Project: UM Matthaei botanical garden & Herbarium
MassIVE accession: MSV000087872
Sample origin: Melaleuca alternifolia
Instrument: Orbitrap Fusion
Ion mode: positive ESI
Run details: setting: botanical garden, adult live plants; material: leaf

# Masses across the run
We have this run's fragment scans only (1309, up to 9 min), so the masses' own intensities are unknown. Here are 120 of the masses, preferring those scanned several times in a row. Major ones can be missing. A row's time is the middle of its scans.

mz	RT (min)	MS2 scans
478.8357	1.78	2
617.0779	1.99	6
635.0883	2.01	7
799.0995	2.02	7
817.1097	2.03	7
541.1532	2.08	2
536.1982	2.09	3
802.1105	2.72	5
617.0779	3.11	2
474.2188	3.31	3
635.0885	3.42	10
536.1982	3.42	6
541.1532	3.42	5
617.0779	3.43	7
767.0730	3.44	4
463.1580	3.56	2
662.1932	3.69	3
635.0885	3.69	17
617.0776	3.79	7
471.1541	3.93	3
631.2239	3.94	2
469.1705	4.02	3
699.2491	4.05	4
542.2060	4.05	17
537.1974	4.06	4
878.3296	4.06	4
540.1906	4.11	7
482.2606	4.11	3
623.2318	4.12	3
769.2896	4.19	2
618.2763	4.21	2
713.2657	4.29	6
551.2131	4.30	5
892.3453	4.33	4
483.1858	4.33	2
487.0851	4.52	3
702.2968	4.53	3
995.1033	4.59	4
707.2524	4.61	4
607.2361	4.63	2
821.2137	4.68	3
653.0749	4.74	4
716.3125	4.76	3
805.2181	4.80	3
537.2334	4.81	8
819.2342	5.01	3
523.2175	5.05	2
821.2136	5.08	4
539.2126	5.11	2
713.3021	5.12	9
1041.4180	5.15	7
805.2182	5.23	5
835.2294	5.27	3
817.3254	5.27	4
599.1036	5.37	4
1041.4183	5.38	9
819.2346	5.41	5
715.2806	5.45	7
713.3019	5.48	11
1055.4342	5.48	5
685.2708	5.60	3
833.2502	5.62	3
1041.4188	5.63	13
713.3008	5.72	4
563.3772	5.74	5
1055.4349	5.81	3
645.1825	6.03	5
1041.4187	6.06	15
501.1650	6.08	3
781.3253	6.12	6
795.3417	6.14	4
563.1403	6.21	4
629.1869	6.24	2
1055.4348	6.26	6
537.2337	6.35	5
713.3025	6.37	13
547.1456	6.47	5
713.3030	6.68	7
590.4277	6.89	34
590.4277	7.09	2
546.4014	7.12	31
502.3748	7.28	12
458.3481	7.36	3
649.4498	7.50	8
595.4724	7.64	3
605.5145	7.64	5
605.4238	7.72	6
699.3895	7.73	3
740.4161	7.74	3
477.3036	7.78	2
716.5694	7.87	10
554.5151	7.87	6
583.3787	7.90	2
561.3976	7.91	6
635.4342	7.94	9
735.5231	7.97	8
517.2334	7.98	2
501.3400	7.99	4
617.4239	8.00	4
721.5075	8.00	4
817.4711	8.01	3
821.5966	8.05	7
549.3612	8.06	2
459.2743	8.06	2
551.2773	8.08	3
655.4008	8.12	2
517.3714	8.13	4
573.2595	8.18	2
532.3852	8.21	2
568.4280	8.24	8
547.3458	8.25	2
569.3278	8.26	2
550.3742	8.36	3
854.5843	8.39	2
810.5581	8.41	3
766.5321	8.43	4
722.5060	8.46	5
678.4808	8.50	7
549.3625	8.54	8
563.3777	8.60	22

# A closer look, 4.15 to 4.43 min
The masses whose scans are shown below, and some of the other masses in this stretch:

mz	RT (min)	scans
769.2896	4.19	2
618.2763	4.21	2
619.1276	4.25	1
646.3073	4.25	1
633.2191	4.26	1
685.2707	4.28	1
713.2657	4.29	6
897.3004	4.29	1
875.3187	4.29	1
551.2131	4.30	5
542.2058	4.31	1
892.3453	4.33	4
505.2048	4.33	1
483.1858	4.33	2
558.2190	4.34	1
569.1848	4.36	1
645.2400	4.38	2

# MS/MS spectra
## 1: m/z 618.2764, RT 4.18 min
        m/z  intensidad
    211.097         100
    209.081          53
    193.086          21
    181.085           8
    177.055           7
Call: Likely formula C28H40O14 ([M+NH4]+, ion C28H44NO14+). Likely class: Lignan glycosides.
Peak assignments: 177.055: C10H9O3+; 193.086: C11H13O3+; 209.081: C11H13O4+; 211.097: C11H15O4+
Possible structures for C28H40O14 [M+NH4]+ (probability): COc1cc(C(OC2OC(CO)C(O)C(O)C2O)C(CO)Oc2c(OC)cc(CCCO)cc2OC)cc(OC)c1O (in silico): 6%; COc1cc(CCCO)cc(OC)c1OC(CO)C(O)c1cc(OC)c(OC2OC(CO)C(O)C(O)C2O)c(OC)c1 (in silico): 4%; COc1cc(C(O)C(COC2OC(CO)C(O)C(O)C2O)Oc2c(OC)cc(CCCO)cc2OC)cc(OC)c1O (in silico): 3%; something else: 87%

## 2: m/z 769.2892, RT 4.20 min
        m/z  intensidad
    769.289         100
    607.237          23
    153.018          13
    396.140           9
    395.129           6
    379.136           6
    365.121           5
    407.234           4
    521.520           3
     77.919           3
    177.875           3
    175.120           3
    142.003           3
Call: Best ion formula, uncertain: C34H50NaO18+. A better scan would help confirm this.
Peak assignments: 153.018: C7H5O4+; 365.121: C16H22NaO8+; 379.136: C17H24NaO8+; 395.129: C26H19O4+; 607.237: C28H40NaO13+ loss of C6H10O5; 769.289: precursor

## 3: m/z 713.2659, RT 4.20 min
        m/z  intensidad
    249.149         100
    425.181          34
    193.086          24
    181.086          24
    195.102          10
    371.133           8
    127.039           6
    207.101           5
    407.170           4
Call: Best ion formula, uncertain: C33H45O17+.
Peak assignments: 127.039: C6H7O3+; 181.086: C10H13O3+; 193.086: C11H13O3+; 195.102: C11H15O3+; 207.101: C12H15O3+; 249.149: C15H21O3+; 371.133: C17H23O9+; 407.170: C21H27O8+; 425.181: C21H29O9+

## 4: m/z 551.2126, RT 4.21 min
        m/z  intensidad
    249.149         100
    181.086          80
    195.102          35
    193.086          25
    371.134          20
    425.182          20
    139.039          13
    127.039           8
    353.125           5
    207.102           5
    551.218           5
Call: Best ion formula, uncertain: C27H35O12+.
Peak assignments: 127.039: C6H7O3+; 139.039: C7H7O3+; 181.086: C10H13O3+; 193.086: C11H13O3+; 195.102: C11H15O3+; 207.102: C12H15O3+; 249.149: C15H21O3+; 353.125: C17H21O8+ loss of C10H14O4; 371.134: C17H23O9+ loss of C10H12O3; 425.182: C21H29O9+ loss of C6H6O3; 551.218: precursor

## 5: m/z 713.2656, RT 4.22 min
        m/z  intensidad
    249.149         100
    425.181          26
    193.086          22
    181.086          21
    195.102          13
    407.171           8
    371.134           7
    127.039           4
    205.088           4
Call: Best ion formula, uncertain: C33H45O17+.
Peak assignments: 127.039: C6H7O3+; 181.086: C10H13O3+; 193.086: C11H13O3+; 195.102: C11H15O3+; 249.149: C15H21O3+; 371.134: C17H23O9+; 407.171: C21H27O8+; 425.181: C21H29O9+

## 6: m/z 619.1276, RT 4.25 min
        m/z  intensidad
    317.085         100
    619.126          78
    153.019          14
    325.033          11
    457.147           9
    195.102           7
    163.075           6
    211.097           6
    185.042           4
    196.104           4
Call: [M+Na]+ of C26H28O16; a weak lead is Quercetin 3-sambubioside, O=c1c(OC2OC(CO)C(O)C(O)C2OC2OCC(O)C(O)C2O)c(-c2ccc(O)c(O)c2)oc2cc(O)cc(O)c12 or something close to it. Likely class: Flavonoids.
Peak assignments: 153.019: C7H5O4+; 163.075: C10H11O2+; 185.042: C6H10NaO5+; 195.102: C11H15O3+; 211.097: C11H15O4+; 317.085: C11H18NaO9+; 325.033: C15H10NaO7+; 619.126: precursor
Possible structures for C26H28O16 [M+Na]+ (probability): Quercetin 3-sambubioside, O=c1c(OC2OC(CO)C(O)C(O)C2OC2OCC(O)C(O)C2O)c(-c2ccc(O)c(O)c2)oc2cc(O)cc(O)c12: 28%; Quercetin-3-O-vicianoside, O=c1c(OC2OC(COC3OCC(O)C(O)C3O)C(O)C(O)C2O)c(-c2ccc(O)c(O)c2)oc2cc(O)cc(O)c12: 5%; something else: 67%

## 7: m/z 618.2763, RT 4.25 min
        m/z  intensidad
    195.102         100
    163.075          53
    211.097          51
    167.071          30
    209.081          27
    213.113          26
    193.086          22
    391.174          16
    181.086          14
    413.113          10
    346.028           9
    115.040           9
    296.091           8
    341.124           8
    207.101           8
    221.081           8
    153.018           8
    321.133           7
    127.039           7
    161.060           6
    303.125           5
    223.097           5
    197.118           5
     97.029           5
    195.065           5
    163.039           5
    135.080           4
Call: Likely formula C28H40O14 ([M+NH4]+, ion C28H44NO14+).
Peak assignments: 97.029: C5H5O2+; 115.040: C5H7O3+; 127.039: C6H7O3+; 135.080: C9H11O+; 153.018: C7H5O4+; 161.060: C10H9O2+; 163.039: C9H7O3+; 163.075: C10H11O2+; 167.071: C9H11O3+; 181.086: C10H13O3+; 193.086: C11H13O3+; 195.065: C10H11O4+; 195.102: C11H15O3+; 197.118: C11H17O3+; 207.101: C12H15O3+; 209.081: C11H13O4+; 211.097: C11H15O4+; 213.113: C11H17O4+; 221.081: C12H13O4+; 223.097: C12H15O4+; 296.091: C17H14NO4+; 321.133: C17H21O6+; 341.124: C16H21O8+; 391.174: C21H27O7+

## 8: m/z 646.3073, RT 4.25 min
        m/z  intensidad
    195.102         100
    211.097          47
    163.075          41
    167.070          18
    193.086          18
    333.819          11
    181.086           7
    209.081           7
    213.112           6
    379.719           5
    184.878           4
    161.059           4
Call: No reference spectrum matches. Formula candidates: C30H48NO14+, score 0.68. The first would be C30H44O14 as [M+NH4]+. Under C30H48NO14+: fragments: 213.112 C11H17O4+, 211.097 C11H15O4+, 209.081 C11H13O4+, 195.102 C11H15O3+, 193.086 C11H13O3+, 181.086 C10H13O3+, 167.070 C9H11O3+, 163.075 C10H11O2+.

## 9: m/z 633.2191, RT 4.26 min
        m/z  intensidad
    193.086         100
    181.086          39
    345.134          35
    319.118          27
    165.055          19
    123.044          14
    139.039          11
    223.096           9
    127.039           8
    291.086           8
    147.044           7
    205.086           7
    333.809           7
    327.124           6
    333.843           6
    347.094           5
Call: Best ion formula, uncertain: C31H37O14+.
Peak assignments: 123.044: C7H7O2+; 127.039: C6H7O3+; 139.039: C7H7O3+; 147.044: C9H7O2+; 165.055: C9H9O3+; 181.086: C10H13O3+; 193.086: C11H13O3+; 205.086: C12H13O3+; 223.096: C12H15O4+; 291.086: C15H15O6+; 319.118: C17H19O6+; 327.124: C19H19O5+; 345.134: C19H21O6+

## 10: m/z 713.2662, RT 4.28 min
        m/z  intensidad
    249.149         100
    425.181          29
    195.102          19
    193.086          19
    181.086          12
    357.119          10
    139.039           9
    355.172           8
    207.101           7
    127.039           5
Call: Best ion formula, uncertain: C33H45O17+.
Peak assignments: 127.039: C6H7O3+; 139.039: C7H7O3+; 181.086: C10H13O3+; 193.086: C11H13O3+; 195.102: C11H15O3+; 207.101: C12H15O3+; 249.149: C15H21O3+; 357.119: C16H21O9+; 425.181: C21H29O9+

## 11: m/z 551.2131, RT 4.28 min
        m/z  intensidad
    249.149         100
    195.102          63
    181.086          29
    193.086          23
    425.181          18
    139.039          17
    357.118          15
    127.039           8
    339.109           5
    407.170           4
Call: Best ion formula, uncertain: C27H35O12+.
Peak assignments: 127.039: C6H7O3+; 139.039: C7H7O3+; 181.086: C10H13O3+; 193.086: C11H13O3+; 195.102: C11H15O3+; 249.149: C15H21O3+; 339.109: C16H19O8+; 357.118: C16H21O9+ loss of C11H14O3; 407.170: C21H27O8+ loss of C6H8O4; 425.181: C21H29O9+ loss of C6H6O3

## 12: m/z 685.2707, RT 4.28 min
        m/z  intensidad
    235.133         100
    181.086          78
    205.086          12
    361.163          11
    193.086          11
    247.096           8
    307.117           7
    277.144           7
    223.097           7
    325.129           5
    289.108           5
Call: Best ion formula, uncertain: C32H45O16+.
Peak assignments: 181.086: C10H13O3+; 193.086: C11H13O3+; 205.086: C12H13O3+; 223.097: C12H15O4+; 235.133: C14H19O3+; 247.096: C14H15O4+; 277.144: C16H21O4+; 289.108: C16H17O5+; 307.117: C16H19O6+; 325.129: C16H21O7+; 361.163: C20H25O6+

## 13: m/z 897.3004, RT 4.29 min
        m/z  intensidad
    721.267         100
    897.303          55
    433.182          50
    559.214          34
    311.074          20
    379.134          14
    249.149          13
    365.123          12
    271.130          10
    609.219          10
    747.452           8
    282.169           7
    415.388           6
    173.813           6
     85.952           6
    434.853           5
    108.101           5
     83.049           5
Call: Best ion formula, uncertain: C39H54NaO22+.
Peak assignments: 83.049: C5H7O+; 249.149: C15H21O3+; 271.130: C15H20NaO3+; 311.074: C12H16NaO8+; 379.134: C26H19O3+; 559.214: C27H36NaO11+; 721.267: C33H46NaO16+ loss of C6H8O6; 897.303: precursor

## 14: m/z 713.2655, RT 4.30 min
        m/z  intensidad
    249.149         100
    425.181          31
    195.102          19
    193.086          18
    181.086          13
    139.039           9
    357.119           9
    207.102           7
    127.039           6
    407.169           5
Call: Best ion formula, uncertain: C33H45O17+.
Peak assignments: 127.039: C6H7O3+; 139.039: C7H7O3+; 181.086: C10H13O3+; 193.086: C11H13O3+; 195.102: C11H15O3+; 207.102: C12H15O3+; 249.149: C15H21O3+; 357.119: C16H21O9+; 407.169: C21H27O8+; 425.181: C21H29O9+

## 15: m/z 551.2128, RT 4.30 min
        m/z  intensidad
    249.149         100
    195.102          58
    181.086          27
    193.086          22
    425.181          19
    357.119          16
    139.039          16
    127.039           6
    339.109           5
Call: Best ion formula, uncertain: C27H35O12+.
Peak assignments: 127.039: C6H7O3+; 139.039: C7H7O3+; 181.086: C10H13O3+; 193.086: C11H13O3+; 195.102: C11H15O3+; 249.149: C15H21O3+; 339.109: C16H19O8+; 357.119: C16H21O9+ loss of C11H14O3; 425.181: C21H29O9+ loss of C6H6O3

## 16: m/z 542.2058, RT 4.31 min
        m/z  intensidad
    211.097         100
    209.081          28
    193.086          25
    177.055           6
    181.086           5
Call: Best ion formula, uncertain: C25H36NO10S+.
Peak assignments: 177.055: C10H9O3+; 181.086: C10H13O3+; 193.086: C11H13O3+; 209.081: C11H13O4+; 211.097: C11H15O4+

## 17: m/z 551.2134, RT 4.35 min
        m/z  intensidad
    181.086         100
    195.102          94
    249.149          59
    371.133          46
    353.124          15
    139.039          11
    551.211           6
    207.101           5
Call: Best ion formula, uncertain: C27H35O12+.
Peak assignments: 139.039: C7H7O3+; 181.086: C10H13O3+; 195.102: C11H15O3+; 207.101: C12H15O3+; 249.149: C15H21O3+; 353.124: C17H21O8+ loss of C10H14O4; 371.133: C17H23O9+ loss of C10H12O3; 551.211: precursor

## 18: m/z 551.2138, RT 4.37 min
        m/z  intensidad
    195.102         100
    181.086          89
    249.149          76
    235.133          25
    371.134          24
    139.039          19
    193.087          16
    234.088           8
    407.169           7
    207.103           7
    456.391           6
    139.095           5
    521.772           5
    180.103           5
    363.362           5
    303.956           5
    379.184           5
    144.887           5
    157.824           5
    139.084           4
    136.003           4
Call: Best ion formula, uncertain: C27H35O12+.
Peak assignments: 139.039: C7H7O3+; 181.086: C10H13O3+; 193.087: C11H13O3+; 195.102: C11H15O3+; 207.103: C12H15O3+; 235.133: C14H19O3+; 249.149: C15H21O3+; 371.134: C17H23O9+ loss of C10H12O3; 407.169: C21H27O8+ loss of C6H8O4

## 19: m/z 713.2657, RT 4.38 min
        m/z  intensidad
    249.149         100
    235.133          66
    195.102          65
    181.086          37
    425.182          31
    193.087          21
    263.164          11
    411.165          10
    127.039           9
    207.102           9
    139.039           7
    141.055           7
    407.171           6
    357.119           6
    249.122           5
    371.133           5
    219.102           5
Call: Best ion formula, uncertain: C33H45O17+.
Peak assignments: 127.039: C6H7O3+; 139.039: C7H7O3+; 141.055: C7H9O3+; 181.086: C10H13O3+; 193.087: C11H13O3+; 195.102: C11H15O3+; 207.102: C12H15O3+; 219.102: C13H15O3+; 235.133: C14H19O3+; 249.149: C15H21O3+; 263.164: C16H23O3+; 357.119: C16H21O9+; 371.133: C17H23O9+; 407.171: C21H27O8+; 411.165: C20H27O9+; 425.182: C21H29O9+

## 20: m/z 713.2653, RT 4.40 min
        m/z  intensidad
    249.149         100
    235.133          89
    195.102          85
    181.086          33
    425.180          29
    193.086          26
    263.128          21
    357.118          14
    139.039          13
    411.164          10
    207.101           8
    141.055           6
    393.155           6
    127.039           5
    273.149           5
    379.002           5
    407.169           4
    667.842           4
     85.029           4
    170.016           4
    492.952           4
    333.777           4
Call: Best ion formula, uncertain: C33H45O17+.
Peak assignments: 85.029: C4H5O2+; 127.039: C6H7O3+; 139.039: C7H7O3+; 141.055: C7H9O3+; 181.086: C10H13O3+; 193.086: C11H13O3+; 195.102: C11H15O3+; 207.101: C12H15O3+; 235.133: C14H19O3+; 249.149: C15H21O3+; 263.128: C15H19O4+; 273.149: C17H21O3+; 357.118: C16H21O9+; 393.155: C20H25O8+; 407.169: C21H27O8+; 411.164: C20H27O9+; 425.180: C21H29O9+

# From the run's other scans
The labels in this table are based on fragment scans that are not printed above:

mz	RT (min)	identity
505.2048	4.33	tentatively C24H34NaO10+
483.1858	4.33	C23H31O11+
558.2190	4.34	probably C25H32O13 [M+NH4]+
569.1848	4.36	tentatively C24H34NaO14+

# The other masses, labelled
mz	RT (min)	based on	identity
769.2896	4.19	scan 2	tentatively C34H50NaO18+
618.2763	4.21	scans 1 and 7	probably C28H40O14 [M+NH4]+
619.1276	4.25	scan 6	tentatively Quercetin 3-sambubioside or an isomer, C26H28O16 [M+Na]+
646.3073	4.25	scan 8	unlabelled
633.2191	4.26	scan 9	tentatively C31H37O14+
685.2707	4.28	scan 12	tentatively C32H45O16+
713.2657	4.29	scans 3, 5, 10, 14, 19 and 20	tentatively C33H45O17+
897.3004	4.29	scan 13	tentatively C39H54NaO22+
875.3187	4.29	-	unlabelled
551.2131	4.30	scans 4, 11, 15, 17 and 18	tentatively C27H35O12+
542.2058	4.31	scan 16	tentatively C25H36NO10S+
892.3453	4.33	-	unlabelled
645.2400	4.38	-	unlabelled